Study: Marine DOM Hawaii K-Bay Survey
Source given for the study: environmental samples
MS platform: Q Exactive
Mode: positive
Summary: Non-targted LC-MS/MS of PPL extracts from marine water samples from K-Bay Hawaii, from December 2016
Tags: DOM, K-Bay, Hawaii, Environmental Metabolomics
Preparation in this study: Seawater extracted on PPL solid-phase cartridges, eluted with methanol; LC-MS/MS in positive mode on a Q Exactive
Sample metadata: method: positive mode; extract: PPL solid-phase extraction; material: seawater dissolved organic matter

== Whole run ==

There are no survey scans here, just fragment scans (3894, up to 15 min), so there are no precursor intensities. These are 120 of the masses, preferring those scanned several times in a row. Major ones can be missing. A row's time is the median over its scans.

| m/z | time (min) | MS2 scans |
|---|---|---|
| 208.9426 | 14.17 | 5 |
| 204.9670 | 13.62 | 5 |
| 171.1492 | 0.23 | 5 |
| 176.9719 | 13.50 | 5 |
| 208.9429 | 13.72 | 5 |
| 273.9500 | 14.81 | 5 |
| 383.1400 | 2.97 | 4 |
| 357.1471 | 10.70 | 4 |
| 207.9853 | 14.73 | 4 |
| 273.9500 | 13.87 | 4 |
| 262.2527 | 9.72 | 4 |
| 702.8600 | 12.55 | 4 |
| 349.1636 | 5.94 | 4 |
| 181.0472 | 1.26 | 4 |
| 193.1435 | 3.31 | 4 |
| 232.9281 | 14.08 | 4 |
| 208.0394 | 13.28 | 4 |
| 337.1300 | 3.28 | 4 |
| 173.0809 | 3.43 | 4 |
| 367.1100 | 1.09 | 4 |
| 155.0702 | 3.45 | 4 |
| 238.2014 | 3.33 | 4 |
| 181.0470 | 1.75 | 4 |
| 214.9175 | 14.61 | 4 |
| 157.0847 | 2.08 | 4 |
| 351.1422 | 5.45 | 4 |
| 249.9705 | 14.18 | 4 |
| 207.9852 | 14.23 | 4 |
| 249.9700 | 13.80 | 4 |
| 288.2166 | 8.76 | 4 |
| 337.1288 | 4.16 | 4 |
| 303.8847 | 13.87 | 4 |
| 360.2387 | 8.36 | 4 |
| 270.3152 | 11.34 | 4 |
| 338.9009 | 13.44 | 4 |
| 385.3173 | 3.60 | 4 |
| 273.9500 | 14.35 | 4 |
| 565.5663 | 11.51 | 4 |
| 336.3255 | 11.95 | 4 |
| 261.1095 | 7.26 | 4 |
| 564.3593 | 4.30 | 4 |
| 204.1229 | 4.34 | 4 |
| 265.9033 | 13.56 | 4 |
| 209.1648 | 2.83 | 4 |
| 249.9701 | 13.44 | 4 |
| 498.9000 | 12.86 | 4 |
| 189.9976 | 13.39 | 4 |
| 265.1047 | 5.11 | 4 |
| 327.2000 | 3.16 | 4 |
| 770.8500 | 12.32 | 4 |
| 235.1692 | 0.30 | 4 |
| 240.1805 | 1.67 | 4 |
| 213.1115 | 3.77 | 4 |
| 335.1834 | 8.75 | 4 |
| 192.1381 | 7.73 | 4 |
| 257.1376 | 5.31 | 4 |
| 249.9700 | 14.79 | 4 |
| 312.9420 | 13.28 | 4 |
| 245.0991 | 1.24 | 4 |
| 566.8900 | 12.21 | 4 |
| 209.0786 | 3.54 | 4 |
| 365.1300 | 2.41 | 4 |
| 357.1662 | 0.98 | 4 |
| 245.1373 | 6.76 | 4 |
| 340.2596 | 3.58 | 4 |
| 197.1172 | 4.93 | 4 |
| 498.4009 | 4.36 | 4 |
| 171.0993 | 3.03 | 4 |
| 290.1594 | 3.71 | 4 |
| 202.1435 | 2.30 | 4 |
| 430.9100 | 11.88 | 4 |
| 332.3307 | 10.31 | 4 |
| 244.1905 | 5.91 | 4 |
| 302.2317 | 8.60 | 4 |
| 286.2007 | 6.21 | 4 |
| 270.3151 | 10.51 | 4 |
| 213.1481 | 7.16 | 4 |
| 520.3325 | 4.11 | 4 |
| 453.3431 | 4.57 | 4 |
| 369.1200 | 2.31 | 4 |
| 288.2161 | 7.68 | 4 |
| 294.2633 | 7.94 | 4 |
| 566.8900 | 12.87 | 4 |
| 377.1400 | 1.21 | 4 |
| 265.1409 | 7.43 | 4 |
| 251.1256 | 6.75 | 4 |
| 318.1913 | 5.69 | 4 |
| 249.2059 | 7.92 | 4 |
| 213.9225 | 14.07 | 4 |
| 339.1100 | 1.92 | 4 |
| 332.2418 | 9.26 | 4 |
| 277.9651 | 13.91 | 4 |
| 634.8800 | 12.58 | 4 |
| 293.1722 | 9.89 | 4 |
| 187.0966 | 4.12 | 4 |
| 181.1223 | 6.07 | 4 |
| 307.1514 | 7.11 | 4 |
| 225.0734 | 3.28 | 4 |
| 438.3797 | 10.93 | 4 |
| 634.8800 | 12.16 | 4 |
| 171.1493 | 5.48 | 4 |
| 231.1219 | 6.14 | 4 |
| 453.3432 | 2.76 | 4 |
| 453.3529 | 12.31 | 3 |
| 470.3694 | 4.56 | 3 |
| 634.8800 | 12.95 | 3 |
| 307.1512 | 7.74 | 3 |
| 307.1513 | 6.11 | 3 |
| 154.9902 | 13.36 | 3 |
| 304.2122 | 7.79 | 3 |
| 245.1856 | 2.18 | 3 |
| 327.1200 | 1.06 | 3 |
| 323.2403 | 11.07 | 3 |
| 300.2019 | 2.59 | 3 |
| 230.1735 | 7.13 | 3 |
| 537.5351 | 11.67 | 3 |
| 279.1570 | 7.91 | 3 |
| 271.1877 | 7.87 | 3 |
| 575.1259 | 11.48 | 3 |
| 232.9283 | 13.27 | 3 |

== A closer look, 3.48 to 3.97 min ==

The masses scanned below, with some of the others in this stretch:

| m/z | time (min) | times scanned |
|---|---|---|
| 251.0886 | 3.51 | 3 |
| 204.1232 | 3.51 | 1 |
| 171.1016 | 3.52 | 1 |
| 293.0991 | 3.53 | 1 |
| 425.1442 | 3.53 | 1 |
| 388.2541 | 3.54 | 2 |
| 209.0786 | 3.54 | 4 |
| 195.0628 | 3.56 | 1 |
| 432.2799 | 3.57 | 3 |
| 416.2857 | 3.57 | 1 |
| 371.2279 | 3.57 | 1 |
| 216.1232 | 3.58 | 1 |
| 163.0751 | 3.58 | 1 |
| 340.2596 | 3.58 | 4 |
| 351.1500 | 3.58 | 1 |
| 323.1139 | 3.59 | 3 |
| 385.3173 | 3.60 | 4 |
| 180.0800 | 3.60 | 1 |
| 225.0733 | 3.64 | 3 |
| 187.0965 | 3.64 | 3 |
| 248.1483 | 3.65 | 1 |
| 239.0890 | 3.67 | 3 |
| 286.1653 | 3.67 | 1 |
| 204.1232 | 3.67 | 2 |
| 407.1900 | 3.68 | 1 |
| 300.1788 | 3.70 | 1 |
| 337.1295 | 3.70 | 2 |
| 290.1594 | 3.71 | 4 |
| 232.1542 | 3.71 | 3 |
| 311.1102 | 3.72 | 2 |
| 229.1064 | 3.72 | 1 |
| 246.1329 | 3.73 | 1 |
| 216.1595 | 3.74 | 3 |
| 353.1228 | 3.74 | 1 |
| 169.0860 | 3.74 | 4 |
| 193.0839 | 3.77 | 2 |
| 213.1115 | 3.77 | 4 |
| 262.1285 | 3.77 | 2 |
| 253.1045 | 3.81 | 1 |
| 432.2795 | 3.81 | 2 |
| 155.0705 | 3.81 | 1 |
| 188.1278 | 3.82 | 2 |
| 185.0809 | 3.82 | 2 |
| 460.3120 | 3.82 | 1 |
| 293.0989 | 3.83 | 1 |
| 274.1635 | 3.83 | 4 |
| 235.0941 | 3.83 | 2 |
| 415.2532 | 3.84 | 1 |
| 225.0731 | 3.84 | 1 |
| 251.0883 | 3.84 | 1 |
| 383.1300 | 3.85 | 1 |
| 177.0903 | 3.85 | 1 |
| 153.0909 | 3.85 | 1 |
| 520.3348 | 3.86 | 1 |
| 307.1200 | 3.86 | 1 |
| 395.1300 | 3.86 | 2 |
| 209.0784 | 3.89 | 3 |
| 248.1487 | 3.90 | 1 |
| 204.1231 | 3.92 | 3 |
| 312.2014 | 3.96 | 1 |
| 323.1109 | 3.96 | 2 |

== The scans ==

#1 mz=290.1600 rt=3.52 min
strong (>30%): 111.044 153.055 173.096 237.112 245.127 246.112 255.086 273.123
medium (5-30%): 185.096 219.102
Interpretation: Tentative composition C13H24NO6+. The call may need more than this one scan.
Peaks:
- 237.112: C13H17O4+
- 219.102: C13H15O3+
- 173.096: C12H13O+
- 153.055: C8H9O3+
- 111.044: C6H7O2+

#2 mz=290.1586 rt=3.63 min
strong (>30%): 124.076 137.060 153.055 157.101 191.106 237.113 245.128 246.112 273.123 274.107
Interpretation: Small ions: 157.101 C12H13+. Formula: undetermined. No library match.

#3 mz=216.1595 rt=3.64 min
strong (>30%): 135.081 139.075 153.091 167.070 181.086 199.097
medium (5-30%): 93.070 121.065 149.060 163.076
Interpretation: Likely formula C11H18O3 ([M+NH4]+, ion C11H22NO3+).
Peaks:
- 153.091: C9H13O2+
- 139.075: C8H11O2+
- 135.081: C9H11O+
- 121.065: C8H9O+
- 93.070: C7H9+

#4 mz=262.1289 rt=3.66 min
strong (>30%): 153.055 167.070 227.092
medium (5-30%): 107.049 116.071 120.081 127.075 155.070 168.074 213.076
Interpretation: Composition C11H20NO6+; not identified further.
Peaks:
- 227.092: C11H15O5+
- 213.076: C10H13O5+
- 167.070: C9H11O3+
- 155.070: C8H11O3+
- 153.055: C8H9O3+
- 127.075: C7H11O2+
- 107.049: C7H7O+

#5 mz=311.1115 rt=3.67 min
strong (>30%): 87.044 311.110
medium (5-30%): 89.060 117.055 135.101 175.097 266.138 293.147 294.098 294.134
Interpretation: Tentative formulas, best first: C15H19O7+, score 0.70. The first would be C15H18O7 as [M+H]+. Under C15H19O7+: fragment formulas: 175.097 C8H15O4+, 117.055 C5H9O3+, 89.060 C4H9O2+, 87.044 C4H7O2+. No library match.

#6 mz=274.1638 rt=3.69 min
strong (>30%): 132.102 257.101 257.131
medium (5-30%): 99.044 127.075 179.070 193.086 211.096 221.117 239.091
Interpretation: Formula: undetermined. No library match.

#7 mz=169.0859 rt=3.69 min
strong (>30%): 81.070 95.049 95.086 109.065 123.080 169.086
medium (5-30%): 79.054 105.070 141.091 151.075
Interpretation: Composition C9H13O3+; not identified further.
Peaks:
- 169.086: C9H13O3+ precursor
- 151.075: C9H11O2+
- 141.091: C8H13O2+
- 123.080: C8H11O+
- 109.065: C7H9O+
- 105.070: C8H9+
- 95.086: C7H11+
- 95.049: C6H7O+
- 81.070: C6H9+
- 79.054: C6H7+

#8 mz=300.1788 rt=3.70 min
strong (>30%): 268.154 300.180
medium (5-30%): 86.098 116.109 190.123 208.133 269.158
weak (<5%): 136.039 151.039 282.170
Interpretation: Composition C15H26NO5+; not identified further.
Peaks:
- 300.180: C15H26NO5+ precursor
- 282.170: C15H24NO4+
- 268.154: C14H22NO4+
- 208.133: C12H18NO2+
- 190.123: C12H16NO+
- 151.039: C8H7O3+
- 136.039: C7H6NO2+

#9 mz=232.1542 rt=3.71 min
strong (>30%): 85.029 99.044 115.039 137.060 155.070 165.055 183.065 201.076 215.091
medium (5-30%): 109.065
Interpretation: Likely formula C11H18O4 ([M+NH4]+, ion C11H22NO4+).
Peaks:
- 155.070: C8H11O3+
- 137.060: C8H9O2+
- 115.039: C5H7O3+
- 109.065: C7H9O+
- 99.044: C5H7O2+
- 85.029: C4H5O2+

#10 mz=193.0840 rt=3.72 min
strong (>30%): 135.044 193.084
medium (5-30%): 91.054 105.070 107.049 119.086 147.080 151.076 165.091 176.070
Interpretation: Tentative composition C9H14NaO3+. The call may need more than this one scan.

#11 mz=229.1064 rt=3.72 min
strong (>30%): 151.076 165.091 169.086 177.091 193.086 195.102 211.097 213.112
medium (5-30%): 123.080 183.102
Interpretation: Composition C11H17O5+; not identified further.
Peaks:
- 211.097: C11H15O4+
- 193.086: C11H13O3+
- 183.102: C10H15O3+
- 169.086: C9H13O3+
- 165.091: C10H13O2+
- 151.076: C9H11O2+
- 123.080: C8H11O+

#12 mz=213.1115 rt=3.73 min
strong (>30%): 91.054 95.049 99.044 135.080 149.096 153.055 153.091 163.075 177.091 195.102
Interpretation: Composition C11H17O4+; not identified further.
Peaks:
- 195.102: C11H15O3+
- 177.091: C11H13O2+
- 163.075: C10H11O2+
- 153.091: C9H13O2+
- 153.055: C8H9O3+
- 149.096: C10H13O+
- 135.080: C9H11O+
- 99.044: C5H7O2+
- 95.049: C6H7O+
- 91.054: C7H7+

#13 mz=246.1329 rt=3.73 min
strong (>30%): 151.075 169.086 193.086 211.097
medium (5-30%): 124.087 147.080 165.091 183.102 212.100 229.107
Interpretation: Likely formula C11H16O5 ([M+NH4]+, ion C11H20NO5+).
Peaks:
- 229.107: C11H17O5+
- 211.097: C11H15O4+
- 193.086: C11H13O3+
- 183.102: C10H15O3+
- 169.086: C9H13O3+
- 165.091: C10H13O2+
- 151.075: C9H11O2+
- 147.080: C10H11O+

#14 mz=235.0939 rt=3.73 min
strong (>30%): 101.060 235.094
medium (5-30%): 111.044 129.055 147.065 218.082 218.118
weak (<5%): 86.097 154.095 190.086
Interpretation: Small ions: 86.097 C5H12N+. Possible markers: 86.097 (leucine or isoleucine immonium). Formula: undetermined. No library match.

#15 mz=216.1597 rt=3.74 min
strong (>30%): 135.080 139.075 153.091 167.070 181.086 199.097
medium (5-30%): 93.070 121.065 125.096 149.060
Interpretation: Likely formula C11H18O3 ([M+NH4]+, ion C11H22NO3+).
Peaks:
- 153.091: C9H13O2+
- 139.075: C8H11O2+
- 135.080: C9H11O+
- 125.096: C8H13O+
- 121.065: C8H9O+
- 93.070: C7H9+

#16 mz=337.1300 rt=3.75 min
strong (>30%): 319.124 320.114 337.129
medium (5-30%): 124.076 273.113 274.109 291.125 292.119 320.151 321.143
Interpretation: Neutral losses: CH2O2 to 291.125, CH2O2 + H2O to 273.113. Formula: undetermined. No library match.

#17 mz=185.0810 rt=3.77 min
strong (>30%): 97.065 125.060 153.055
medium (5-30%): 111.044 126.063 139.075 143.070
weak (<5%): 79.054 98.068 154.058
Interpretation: Composition C9H13O4+; not identified further.
Peaks:
- 153.055: C8H9O3+
- 143.070: C7H11O3+
- 139.075: C8H11O2+
- 125.060: C7H9O2+
- 111.044: C6H7O2+
- 97.065: C6H9O+
- 79.054: C6H7+

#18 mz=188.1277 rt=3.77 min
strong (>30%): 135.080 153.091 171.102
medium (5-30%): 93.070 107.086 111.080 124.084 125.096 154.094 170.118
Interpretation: Composition C9H18NO3+; not identified further.
Peaks:
- 171.102: C9H15O3+
- 170.118: C9H16NO2+
- 153.091: C9H13O2+
- 135.080: C9H11O+
- 125.096: C8H13O+
- 111.080: C7H11O+
- 107.086: C8H11+
- 93.070: C7H9+

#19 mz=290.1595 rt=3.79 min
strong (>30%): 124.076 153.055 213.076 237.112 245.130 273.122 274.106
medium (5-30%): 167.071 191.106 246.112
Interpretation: Tentative composition C13H24NO6+.
Peaks:
- 237.112: C13H17O4+
- 213.076: C10H13O5+
- 191.106: C12H15O2+
- 153.055: C8H9O3+
- 124.076: C7H10NO+

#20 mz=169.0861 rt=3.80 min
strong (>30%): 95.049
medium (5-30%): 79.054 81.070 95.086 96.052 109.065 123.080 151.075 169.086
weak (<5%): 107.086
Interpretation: Composition C9H13O3+; not identified further.
Peaks:
- 169.086: C9H13O3+ precursor
- 151.075: C9H11O2+
- 123.080: C8H11O+
- 109.065: C7H9O+
- 107.086: C8H11+
- 95.086: C7H11+
- 95.049: C6H7O+
- 81.070: C6H9+
- 79.054: C6H7+

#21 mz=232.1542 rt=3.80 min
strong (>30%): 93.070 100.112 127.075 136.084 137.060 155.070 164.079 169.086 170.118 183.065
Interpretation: Tentative composition C11H22NO4+.
Peaks:
- 170.118: C9H16NO2+
- 169.086: C9H13O3+
- 155.070: C8H11O3+
- 137.060: C8H9O2+
- 127.075: C7H11O2+
- 100.112: C6H14N+
- 93.070: C7H9+

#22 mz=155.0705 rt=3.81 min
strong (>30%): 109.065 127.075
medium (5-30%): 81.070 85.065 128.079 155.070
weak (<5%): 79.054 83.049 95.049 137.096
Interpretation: Composition C8H11O3+; not identified further.
Peaks:
- 155.070: C8H11O3+ precursor
- 127.075: C7H11O2+
- 109.065: C7H9O+
- 85.065: C5H9O+
- 81.070: C6H9+

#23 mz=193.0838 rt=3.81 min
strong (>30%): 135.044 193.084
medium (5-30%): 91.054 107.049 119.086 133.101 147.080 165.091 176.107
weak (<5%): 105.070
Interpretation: Tentative composition C9H14NaO3+.

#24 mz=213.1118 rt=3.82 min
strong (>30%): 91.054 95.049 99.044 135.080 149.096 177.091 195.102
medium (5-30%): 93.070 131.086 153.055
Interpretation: Composition C11H17O4+; not identified further.
Peaks:
- 195.102: C11H15O3+
- 177.091: C11H13O2+
- 153.055: C8H9O3+
- 149.096: C10H13O+
- 135.080: C9H11O+
- 131.086: C10H11+
- 99.044: C5H7O2+
- 95.049: C6H7O+
- 93.070: C7H9+
- 91.054: C7H7+

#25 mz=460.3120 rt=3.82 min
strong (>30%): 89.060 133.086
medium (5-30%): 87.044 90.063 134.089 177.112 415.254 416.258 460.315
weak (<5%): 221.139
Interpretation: Tentatively PEG-10EO, CCOCCOCCOCCOCCOCCOCCOCCOCCOCCO (C20H42O10, [M+NH4]+). Likely class: Organooxygen compounds.
Ranked candidates for C20H42O10 [M+NH4]+:
- PEG-10EO, CCOCCOCCOCCOCCOCCOCCOCCOCCOCCO (54%)
- other (46%)
Peaks:
- 460.315: C20H46NO10+ precursor
- 415.254: C18H39O10+
- 221.139: C10H21O5+
- 177.112: C8H17O4+
- 133.086: C6H13O3+
- 89.060: C4H9O2+
- 87.044: C4H7O2+

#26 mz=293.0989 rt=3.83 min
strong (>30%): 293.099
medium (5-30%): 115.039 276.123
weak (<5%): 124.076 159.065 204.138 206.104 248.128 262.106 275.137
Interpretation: Small ions: 115.039 C5H7O3+. Formula: undetermined. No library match.

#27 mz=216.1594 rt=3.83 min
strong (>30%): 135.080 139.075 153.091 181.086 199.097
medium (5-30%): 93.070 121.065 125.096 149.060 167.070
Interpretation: Likely formula C11H18O3 ([M+NH4]+, ion C11H22NO3+).
Peaks:
- 153.091: C9H13O2+
- 139.075: C8H11O2+
- 135.080: C9H11O+
- 125.096: C8H13O+
- 121.065: C8H9O+
- 93.070: C7H9+

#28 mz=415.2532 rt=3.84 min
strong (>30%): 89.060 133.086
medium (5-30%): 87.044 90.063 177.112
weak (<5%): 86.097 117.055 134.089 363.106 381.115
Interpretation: C18H38O10, [M+H]+: Nonaethylene glycol or an isomer (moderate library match). C(COCCOCCOCCOCCOCCOCCO)OCCOCCO.
Peaks:
- 177.112: C8H17O4+
- 133.086: C6H13O3+
- 89.060: C4H9O2+
- 87.044: C4H7O2+

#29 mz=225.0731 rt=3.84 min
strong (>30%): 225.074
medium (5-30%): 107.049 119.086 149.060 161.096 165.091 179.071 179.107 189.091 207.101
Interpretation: Tentative composition C9H14NaO5+.

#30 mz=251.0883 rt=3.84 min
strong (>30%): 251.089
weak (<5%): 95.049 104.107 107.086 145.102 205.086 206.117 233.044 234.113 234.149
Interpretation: Small ions: 107.086 C8H11+. Formula: undetermined. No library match.

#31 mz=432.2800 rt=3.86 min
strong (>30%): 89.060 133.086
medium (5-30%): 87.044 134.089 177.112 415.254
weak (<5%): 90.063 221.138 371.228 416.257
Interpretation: Comes out with scan 28, and the two masses fit one molecule, C18H38O10, as [M+H]+ there and [M+NH4]+ here. Likely Nonaethylene glycol, OCCOCCOCCOCCOCCOCCOCCOCCOCCO (C18H38O10, [M+NH4]+).
Ranked candidates for C18H38O10 [M+NH4]+:
- Nonaethylene glycol, OCCOCCOCCOCCOCCOCCOCCOCCOCCO (88%)
- other (12%)
Peaks:
- 415.254: C18H39O10+
- 177.112: C8H17O4+ (piece *CCOCCOCCOCCO)
- 133.086: C6H13O3+ (piece *CCOCCOCCO)
- 89.060: C4H9O2+ (piece *CCOCCO)
- 87.044: C4H7O2+

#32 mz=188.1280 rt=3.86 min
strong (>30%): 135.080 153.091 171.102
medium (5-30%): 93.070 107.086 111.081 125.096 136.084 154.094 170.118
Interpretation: Composition C9H18NO3+; not identified further.
Peaks:
- 171.102: C9H15O3+
- 170.118: C9H16NO2+
- 153.091: C9H13O2+
- 135.080: C9H11O+
- 125.096: C8H13O+
- 111.081: C7H11O+
- 107.086: C8H11+
- 93.070: C7H9+

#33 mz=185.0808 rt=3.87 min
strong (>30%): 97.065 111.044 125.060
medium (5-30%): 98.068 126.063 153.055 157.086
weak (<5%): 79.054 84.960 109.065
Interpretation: Composition C9H13O4+; not identified further.
Peaks:
- 157.086: C8H13O3+
- 153.055: C8H9O3+
- 125.060: C7H9O2+
- 111.044: C6H7O2+
- 97.065: C6H9O+
- 79.054: C6H7+

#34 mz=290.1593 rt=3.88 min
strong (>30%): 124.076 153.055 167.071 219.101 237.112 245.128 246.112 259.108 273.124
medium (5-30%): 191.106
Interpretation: Formula: undetermined. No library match.

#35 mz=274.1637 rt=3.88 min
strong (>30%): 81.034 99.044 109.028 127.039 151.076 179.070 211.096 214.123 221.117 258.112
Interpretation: Small ions: 81.034 C5H5O+. Formula: undetermined. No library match.

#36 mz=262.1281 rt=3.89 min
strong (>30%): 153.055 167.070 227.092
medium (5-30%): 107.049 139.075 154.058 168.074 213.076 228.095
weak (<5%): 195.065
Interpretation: Likely formula C11H16O6 ([M+NH4]+, ion C11H20NO6+).
Peaks:
- 227.092: C11H15O5+
- 213.076: C10H13O5+
- 167.070: C9H11O3+
- 153.055: C8H9O3+
- 139.075: C8H11O2+
- 107.049: C7H7O+

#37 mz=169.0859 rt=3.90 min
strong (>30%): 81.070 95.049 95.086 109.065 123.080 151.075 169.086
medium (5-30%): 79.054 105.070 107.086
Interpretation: Composition C9H13O3+; not identified further.
Peaks:
- 169.086: C9H13O3+ precursor
- 151.075: C9H11O2+
- 123.080: C8H11O+
- 109.065: C7H9O+
- 107.086: C8H11+
- 105.070: C8H9+
- 95.086: C7H11+
- 95.049: C6H7O+
- 81.070: C6H9+
- 79.054: C6H7+

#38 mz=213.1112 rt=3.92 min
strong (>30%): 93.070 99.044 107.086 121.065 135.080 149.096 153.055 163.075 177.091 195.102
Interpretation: Likely formula C11H16O4 ([M+H]+, ion C11H17O4+).
Peaks:
- 195.102: C11H15O3+
- 177.091: C11H13O2+
- 163.075: C10H11O2+
- 153.055: C8H9O3+
- 149.096: C10H13O+
- 135.080: C9H11O+
- 121.065: C8H9O+
- 107.086: C8H11+
- 99.044: C5H7O2+
- 93.070: C7H9+

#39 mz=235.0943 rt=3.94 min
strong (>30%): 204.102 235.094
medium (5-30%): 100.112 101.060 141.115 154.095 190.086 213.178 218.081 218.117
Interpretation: Elutes with scan 38, and together they fit one molecule, C11H16O4, as [M+H]+ there and [M+Na]+ here. That would make the ion C11H16NaO4+.

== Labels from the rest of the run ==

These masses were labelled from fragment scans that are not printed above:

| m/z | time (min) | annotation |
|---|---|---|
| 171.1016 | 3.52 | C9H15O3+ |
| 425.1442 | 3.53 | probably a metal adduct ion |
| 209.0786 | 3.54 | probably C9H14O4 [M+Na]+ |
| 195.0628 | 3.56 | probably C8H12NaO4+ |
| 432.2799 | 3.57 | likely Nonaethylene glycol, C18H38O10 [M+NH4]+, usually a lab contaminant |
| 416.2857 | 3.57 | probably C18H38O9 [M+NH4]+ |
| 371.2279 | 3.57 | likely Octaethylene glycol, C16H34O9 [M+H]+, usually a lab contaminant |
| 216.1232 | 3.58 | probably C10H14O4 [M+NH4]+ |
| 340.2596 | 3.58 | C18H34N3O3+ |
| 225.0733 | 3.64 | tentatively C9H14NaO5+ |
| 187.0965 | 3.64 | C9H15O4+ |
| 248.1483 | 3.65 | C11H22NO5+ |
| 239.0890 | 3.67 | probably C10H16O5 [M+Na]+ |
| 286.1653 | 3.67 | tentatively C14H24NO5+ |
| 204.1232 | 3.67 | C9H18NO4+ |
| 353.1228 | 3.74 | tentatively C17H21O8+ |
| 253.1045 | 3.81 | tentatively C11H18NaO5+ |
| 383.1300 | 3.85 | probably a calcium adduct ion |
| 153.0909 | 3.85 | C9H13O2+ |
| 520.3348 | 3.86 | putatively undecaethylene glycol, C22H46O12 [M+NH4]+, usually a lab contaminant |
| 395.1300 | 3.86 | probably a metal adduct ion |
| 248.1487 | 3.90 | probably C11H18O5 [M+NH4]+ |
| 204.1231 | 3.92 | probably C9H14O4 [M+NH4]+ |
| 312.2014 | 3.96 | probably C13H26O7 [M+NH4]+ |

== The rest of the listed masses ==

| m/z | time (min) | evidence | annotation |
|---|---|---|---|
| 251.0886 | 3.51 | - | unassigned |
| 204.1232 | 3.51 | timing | probably [M+NH4]+ of the molecule that gives 209.0786 (C9H14O4) |
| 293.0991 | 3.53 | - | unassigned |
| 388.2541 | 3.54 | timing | probably [M+NH4]+ of the molecule that gives 371.2279 (likely Octaethylene glycol), usually a lab contaminant |
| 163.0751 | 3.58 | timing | probably [M+H-2H2O]+ of the molecule that gives 216.1232 (C10H14O4) |
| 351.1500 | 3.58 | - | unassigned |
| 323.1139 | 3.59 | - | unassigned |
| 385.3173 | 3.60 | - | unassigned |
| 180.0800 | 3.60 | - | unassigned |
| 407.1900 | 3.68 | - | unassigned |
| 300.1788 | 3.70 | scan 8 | C15H26NO5+ |
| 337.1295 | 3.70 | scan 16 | unassigned |
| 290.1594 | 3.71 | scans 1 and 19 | tentatively C13H24NO6+ |
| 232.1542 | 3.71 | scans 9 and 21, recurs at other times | probably C11H18O4 [M+NH4]+ (perhaps background, or a peak's tail) |
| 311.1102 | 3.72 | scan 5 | unassigned |
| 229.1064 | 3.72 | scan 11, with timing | probably [M+H]+ of the molecule that gives 246.1329 (C11H16O5) |
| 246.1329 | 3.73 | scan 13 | probably C11H16O5 [M+NH4]+ |
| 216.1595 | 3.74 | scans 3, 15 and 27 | probably C11H18O3 [M+NH4]+ |
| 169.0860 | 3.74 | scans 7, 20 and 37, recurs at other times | C9H13O3+ (perhaps background, or a peak's tail) |
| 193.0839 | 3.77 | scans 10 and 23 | tentatively C9H14NaO3+ |
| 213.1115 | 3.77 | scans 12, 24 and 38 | probably C11H16O4 [M+H]+ |
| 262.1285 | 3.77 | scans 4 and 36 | probably C11H16O6 [M+NH4]+ |
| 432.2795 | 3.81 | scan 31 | likely Nonaethylene glycol, C18H38O10 [M+NH4]+, usually a lab contaminant |
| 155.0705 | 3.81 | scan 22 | C8H11O3+ |
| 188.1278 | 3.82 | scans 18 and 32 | C9H18NO3+ |
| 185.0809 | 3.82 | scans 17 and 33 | C9H13O4+ |
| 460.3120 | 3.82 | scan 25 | tentatively PEG-10EO, C20H42O10 [M+NH4]+, usually a lab contaminant |
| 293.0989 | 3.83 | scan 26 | unassigned |
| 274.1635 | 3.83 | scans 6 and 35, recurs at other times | unassigned (perhaps background, or a peak's tail) |
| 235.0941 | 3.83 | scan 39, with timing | probably [M+Na]+ of the molecule that gives 213.1115 (C11H16O4) |
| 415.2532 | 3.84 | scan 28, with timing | probably [M+H]+ of the molecule that gives 432.2795 (likely Nonaethylene glycol), usually a lab contaminant |
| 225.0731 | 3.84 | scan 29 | tentatively C9H14NaO5+ |
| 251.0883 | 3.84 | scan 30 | unassigned |
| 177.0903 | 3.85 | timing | probably [M+H-2H2O]+ of the molecule that gives 213.1115 (C11H16O4) |
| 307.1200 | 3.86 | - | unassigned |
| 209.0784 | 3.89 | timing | probably [M+Na]+ of the molecule that gives 204.1231 (C9H14O4) |
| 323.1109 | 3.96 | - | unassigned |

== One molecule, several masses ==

- At 3.54 min, 2 masses probably come from one molecule, C9H14O4: 209.0786 [M+Na]+ and 204.1232 [M+NH4]+.
- At 3.57 min, 2 masses probably come from one molecule, likely Octaethylene glycol (C16H34O9), usually a lab contaminant: 371.2279 [M+H]+ and 388.2541 [M+NH4]+.
- At 3.58 min, 2 masses probably come from one molecule, C10H14O4: 216.1232 [M+NH4]+ and 163.0751 [M+H-2H2O]+.
- At 3.73 min, 2 masses probably come from one molecule, C11H16O5: 246.1329 [M+NH4]+ and 229.1064 [M+H]+.
- At 3.77 min, 3 masses probably come from one molecule, C11H16O4: 213.1115 [M+H]+, 235.0941 [M+Na]+ and 177.0903 [M+H-2H2O]+.
- At 3.81 min, 2 masses probably come from one molecule, likely Nonaethylene glycol (C18H38O10), usually a lab contaminant: 432.2795 [M+NH4]+ and 415.2532 [M+H]+.
- At 3.92 min, 2 masses probably come from one molecule, C9H14O4: 204.1231 [M+NH4]+ and 209.0784 [M+Na]+.